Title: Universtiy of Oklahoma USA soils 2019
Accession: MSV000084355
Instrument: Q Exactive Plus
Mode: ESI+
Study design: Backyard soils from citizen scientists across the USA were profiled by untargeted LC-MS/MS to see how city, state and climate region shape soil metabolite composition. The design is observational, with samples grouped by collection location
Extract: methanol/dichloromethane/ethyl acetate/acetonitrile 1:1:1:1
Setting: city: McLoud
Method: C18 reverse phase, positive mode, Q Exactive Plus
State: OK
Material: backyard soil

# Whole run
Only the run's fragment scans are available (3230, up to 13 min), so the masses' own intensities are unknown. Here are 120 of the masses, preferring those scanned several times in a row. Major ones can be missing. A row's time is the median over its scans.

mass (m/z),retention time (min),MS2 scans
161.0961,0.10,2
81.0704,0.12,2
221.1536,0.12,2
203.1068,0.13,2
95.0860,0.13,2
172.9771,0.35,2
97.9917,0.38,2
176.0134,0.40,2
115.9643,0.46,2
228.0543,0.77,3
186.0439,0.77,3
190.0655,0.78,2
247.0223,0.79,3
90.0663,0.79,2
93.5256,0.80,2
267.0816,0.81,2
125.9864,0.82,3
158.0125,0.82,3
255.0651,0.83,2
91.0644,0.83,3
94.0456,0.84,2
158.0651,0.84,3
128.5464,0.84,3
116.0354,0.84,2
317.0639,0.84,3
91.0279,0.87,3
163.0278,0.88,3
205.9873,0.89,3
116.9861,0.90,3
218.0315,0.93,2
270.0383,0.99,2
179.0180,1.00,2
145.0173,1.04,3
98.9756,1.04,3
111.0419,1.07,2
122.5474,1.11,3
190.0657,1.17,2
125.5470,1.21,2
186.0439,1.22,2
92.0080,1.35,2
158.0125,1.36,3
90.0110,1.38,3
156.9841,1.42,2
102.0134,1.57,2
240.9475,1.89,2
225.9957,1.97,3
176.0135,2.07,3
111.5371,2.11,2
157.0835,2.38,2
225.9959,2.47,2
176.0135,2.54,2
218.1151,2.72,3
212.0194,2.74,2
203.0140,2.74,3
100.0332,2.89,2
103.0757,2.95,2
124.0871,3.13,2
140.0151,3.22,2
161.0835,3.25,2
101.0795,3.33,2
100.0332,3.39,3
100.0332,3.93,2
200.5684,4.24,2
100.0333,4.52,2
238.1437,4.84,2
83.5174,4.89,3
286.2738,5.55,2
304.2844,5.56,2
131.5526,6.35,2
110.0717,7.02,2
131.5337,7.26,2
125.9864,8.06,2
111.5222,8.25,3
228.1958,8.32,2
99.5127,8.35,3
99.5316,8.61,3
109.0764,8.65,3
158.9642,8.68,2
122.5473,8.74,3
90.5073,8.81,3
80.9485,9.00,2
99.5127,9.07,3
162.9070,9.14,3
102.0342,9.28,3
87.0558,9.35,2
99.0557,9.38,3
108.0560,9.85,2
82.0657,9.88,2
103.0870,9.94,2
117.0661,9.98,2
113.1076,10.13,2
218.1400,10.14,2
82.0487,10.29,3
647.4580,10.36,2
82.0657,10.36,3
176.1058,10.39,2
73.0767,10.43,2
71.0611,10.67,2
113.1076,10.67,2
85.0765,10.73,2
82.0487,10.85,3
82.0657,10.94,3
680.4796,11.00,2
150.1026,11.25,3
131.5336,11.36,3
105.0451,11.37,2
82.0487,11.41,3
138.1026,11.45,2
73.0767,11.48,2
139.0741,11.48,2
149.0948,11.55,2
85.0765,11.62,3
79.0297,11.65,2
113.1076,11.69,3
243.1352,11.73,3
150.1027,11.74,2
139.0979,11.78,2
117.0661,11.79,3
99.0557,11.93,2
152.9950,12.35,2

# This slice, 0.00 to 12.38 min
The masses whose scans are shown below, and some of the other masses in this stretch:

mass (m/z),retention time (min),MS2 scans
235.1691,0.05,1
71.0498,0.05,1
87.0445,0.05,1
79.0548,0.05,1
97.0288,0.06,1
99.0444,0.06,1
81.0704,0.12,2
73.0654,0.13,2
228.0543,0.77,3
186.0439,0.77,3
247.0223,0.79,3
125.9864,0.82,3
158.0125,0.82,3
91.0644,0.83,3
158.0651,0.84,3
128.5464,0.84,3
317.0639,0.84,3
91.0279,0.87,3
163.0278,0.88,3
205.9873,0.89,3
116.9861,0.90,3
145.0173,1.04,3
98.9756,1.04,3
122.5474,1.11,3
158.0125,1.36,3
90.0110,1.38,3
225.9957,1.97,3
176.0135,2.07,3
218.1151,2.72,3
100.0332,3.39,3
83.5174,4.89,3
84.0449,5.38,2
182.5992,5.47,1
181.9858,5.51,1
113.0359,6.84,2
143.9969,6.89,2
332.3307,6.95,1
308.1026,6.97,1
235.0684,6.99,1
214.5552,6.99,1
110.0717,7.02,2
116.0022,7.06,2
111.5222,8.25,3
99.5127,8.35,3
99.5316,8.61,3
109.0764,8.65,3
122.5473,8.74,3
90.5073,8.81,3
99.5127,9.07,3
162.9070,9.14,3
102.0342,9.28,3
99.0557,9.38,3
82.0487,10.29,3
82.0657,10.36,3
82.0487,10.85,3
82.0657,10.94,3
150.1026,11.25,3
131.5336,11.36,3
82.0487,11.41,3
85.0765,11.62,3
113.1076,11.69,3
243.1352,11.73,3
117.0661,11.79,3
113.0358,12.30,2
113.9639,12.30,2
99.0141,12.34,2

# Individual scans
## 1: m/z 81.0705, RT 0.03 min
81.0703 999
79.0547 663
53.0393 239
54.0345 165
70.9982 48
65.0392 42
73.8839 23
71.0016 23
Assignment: Composition C6H9+; not identified further. This scan alone may not settle the call.

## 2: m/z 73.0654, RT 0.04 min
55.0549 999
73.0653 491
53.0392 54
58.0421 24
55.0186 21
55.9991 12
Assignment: C4H9O+; most likely C4H8O as [M+H]+. No structure assigned.
Ranked candidates for C4H8O [M+H]+:
- Butanone, CCC(C)=O: 0.47
- 2-methylpropanal, CC(C)C=O: 0.11
- none of these: 0.42

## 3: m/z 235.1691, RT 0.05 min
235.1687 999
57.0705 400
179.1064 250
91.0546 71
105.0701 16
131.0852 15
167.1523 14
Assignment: Tentatively 3,5-Ditert-butyl-4-hydroxybenzaldehyde, CC(C)(C)c1cc(C=O)cc(C(C)(C)C)c1O or a related isomer (C15H22O2, [M+H]+).
Ranked candidates for C15H22O2 [M+H]+:
- 3,5-Ditert-butyl-4-hydroxybenzaldehyde, CC(C)(C)c1cc(C=O)cc(C(C)(C)C)c1O: 0.43
- 3,5-Di-tert-butylsalicylaldehyde, CC(C)(C)c1cc(C=O)c(O)c(C(C)(C)C)c1: 0.06
- none of these: 0.51

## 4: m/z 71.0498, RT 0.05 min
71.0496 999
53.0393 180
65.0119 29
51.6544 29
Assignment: C4H7O+; most likely C4H6O as [M+H]+. No structure assigned. This scan alone may not settle the call.
Ranked candidates for C4H6O [M+H]+:
- Methyl vinyl ketone, C=CC(C)=O: 0.13
- Methacrolein, C=C(C)C=O: 0.03
- Divinyl ether, C=COC=C: 0.03
- none of these: 0.81

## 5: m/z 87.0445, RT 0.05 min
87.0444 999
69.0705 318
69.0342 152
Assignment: Composition C4H7O2+; not identified further. This scan alone may not settle the call.

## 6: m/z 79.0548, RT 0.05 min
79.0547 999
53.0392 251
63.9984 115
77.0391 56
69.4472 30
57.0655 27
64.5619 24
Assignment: C6H7+; most likely C6H8O as [M+H-H2O]+. No structure assigned. This scan alone may not settle the call.
Ranked candidates for C6H8O [M+H-H2O]+:
- 2,5-Dimethylfuran, Cc1ccc(C)o1: 0.26
- none of these: 0.74

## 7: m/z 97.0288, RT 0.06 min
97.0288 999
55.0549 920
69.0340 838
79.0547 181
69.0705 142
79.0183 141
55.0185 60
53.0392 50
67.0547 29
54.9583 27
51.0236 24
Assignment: Assigned product ions: 79.0183 C5H3O+, 69.0340 C4H5O+, 55.0185 C3H3O+, 53.0392 C4H5+. C5H5O2+; most likely C5H4O2 as [M+H]+. No structure assigned.

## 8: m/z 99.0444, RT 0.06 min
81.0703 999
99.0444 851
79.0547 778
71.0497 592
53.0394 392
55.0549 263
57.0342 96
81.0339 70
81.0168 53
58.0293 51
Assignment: Fragments: 71.0497 C4H7O+, 57.0342 C3H5O+, 55.0549 C4H7+, 53.0394 C4H5+. C5H7O2+; most likely C5H6O2 as [M+H]+. No structure assigned.

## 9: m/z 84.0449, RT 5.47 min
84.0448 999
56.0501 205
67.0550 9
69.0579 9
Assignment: C4H6NO+; most likely C4H5NO as [M+H]+. No structure assigned.

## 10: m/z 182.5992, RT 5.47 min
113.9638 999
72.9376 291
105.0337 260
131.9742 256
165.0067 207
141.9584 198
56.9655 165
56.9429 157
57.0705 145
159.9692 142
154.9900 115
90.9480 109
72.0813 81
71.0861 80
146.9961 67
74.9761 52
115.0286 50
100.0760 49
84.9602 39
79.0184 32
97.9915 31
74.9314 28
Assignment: Not annotated.

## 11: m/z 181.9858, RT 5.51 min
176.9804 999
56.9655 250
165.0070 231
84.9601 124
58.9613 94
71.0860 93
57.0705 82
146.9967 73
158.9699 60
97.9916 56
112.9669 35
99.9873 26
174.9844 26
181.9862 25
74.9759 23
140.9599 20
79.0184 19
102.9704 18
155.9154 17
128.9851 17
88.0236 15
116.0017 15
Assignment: Reads as inorganic or metal-containing ion.

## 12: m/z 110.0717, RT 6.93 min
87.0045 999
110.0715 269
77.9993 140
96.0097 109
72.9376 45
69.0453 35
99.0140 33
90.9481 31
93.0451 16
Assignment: Ion formula probably C5H8N3+. This scan alone may not settle the call. Much of the strong signal is not assigned to this ion.

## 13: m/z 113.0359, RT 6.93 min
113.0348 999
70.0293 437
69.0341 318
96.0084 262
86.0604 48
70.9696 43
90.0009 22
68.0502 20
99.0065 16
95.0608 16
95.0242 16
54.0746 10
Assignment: Tentatively Uracil, O=c1cc[nH]c(=O)[nH]1 (C4H4N2O2, [M+H]+).
Ranked candidates for C4H4N2O2 [M+H]+:
- Uracil, O=c1cc[nH]c(=O)[nH]1: 0.52
- none of these: 0.48

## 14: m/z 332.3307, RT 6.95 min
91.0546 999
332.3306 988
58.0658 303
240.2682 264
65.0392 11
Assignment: Likely Benzyl-dimethyl-tetradecylammonium, CCCCCCCCCCCCCC[N+](C)(C)Cc1ccccc1 or a close isomer (C23H42N, [M]+). Class: Benzene and substituted derivatives.

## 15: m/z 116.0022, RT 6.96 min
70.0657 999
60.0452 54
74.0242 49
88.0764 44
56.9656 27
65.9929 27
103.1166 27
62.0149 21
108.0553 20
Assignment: Unknown.

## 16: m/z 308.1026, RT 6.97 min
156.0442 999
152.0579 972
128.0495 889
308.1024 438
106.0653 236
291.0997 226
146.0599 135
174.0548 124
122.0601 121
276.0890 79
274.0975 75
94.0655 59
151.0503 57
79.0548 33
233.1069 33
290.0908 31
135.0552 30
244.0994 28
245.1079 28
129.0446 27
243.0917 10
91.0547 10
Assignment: [M+H]+ of C17H13N3O3, probably Toluidine red, Cc1ccc(N=Nc2c(O)ccc3ccccc23)c([N+](=O)[O-])c1. Class: Naphthalenes.
Ranked candidates for C17H13N3O3 [M+H]+:
- Toluidine red, Cc1ccc(N=Nc2c(O)ccc3ccccc23)c([N+](=O)[O-])c1: 0.72
- 1-[(2-methyl-4-nitrophenyl)diazenyl]naphthalen-2-ol, Cc1cc([N+](=O)[O-])ccc1N=Nc1c(O)ccc2ccccc12: 0.04
- 1-[(3-methyl-4-nitrophenyl)diazenyl]naphthalen-2-ol, Cc1cc(N=Nc2c(O)ccc3ccccc23)ccc1[N+](=O)[O-]: 0.04
- 1-[(4-methyl-3-nitrophenyl)diazenyl]naphthalen-2-ol, Cc1ccc(N=Nc2c(O)ccc3ccccc23)cc1[N+](=O)[O-]: 0.03
- none of these: 0.17

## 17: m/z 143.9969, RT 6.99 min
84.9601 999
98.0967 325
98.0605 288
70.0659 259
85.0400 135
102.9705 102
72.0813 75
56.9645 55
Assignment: No annotation.

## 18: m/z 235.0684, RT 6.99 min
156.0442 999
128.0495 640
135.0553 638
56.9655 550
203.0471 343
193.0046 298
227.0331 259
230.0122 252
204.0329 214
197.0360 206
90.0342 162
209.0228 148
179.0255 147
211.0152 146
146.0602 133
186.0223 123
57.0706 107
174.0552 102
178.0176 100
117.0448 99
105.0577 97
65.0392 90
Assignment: Fragments with one fitting formula: 90.0342 C6H4N+, 65.0392 C5H5+, 57.0706 C4H9+.

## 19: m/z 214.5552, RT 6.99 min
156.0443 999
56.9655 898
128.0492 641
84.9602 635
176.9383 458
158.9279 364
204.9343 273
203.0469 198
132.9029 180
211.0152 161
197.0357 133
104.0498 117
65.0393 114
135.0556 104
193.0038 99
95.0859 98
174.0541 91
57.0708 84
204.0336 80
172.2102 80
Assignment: No annotation.

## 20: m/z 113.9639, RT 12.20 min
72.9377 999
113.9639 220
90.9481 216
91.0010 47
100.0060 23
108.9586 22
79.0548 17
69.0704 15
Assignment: Probably not a sample metabolite as such: iron adduct ion, FeC2H4NO+.

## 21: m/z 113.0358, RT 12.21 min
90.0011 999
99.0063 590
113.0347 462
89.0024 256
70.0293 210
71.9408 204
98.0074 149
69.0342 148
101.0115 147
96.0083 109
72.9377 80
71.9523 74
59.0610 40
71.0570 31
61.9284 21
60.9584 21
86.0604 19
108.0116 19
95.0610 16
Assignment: Fragments: 96.0083 C4H2NO2+, 70.0293 C3H4NO+. C4H5N2O2+; most likely C4H4N2O2 as [M+H]+. No structure assigned. Much of the strong signal is not assigned to this ion.

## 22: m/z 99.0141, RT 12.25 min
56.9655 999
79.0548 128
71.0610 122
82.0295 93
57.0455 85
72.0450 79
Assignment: No annotation.

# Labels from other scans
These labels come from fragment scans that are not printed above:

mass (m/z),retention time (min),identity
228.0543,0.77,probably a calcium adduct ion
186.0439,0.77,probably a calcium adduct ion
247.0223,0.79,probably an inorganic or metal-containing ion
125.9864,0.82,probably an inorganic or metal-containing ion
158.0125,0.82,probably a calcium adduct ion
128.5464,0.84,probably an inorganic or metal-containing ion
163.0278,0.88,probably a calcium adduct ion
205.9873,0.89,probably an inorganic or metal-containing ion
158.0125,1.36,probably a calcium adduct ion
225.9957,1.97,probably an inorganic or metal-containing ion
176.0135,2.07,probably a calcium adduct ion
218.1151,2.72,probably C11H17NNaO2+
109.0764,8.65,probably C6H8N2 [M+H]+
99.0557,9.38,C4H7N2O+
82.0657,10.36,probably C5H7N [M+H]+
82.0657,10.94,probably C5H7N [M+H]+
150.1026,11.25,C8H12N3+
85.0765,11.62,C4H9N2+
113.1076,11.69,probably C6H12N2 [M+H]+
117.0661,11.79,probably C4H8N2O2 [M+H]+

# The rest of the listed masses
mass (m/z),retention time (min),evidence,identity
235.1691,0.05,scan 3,"tentatively 3,5-Ditert-butyl-4-hydroxybenzaldehyde or an isomer, C15H22O2 [M+H]+, usually a lab contaminant"
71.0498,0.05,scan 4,probably C4H6O [M+H]+
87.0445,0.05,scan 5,probably C4H7O2+
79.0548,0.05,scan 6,probably C6H8O [M+H-H2O]+
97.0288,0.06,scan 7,probably C5H4O2 [M+H]+
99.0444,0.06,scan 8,probably C5H6O2 [M+H]+
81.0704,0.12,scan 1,probably C6H9+
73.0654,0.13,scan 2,probably C4H8O [M+H]+
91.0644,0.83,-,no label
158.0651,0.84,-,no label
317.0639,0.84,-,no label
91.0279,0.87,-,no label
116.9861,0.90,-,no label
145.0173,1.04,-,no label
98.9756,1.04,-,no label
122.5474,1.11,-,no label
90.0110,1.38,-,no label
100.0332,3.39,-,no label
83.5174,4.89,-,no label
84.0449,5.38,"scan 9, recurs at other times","probably C4H5NO [M+H]+ (perhaps background, or a peak's tail)"
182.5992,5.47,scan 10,no label
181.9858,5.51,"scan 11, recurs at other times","probably an inorganic or metal-containing ion (perhaps background, or a peak's tail)"
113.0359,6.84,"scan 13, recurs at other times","tentatively Uracil, C4H4N2O2 [M+H]+ (perhaps background, or a peak's tail)"
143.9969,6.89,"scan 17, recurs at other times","no label (perhaps background, or a peak's tail)"
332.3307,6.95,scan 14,"likely Benzyl-dimethyl-tetradecylammonium or an isomer, C23H42N [M]+, usually a lab contaminant"
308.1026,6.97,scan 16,"likely Toluidine red, C17H13N3O3 [M+H]+"
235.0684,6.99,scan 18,no label
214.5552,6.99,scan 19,no label
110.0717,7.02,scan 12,tentatively C5H8N3+ (the spectrum may be mixed)
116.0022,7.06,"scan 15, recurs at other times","no label (perhaps background, or a peak's tail)"
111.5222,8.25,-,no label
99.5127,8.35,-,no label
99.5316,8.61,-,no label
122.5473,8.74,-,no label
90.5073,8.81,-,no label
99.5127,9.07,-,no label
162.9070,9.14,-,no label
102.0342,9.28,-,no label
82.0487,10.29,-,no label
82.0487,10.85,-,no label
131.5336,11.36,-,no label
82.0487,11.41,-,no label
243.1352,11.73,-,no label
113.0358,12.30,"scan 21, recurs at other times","probably C4H4N2O2 [M+H]+ (the spectrum may be mixed) (perhaps background, or a peak's tail)"
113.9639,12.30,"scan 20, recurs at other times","probably an iron adduct ion (perhaps background, or a peak's tail)"
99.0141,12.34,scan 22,no label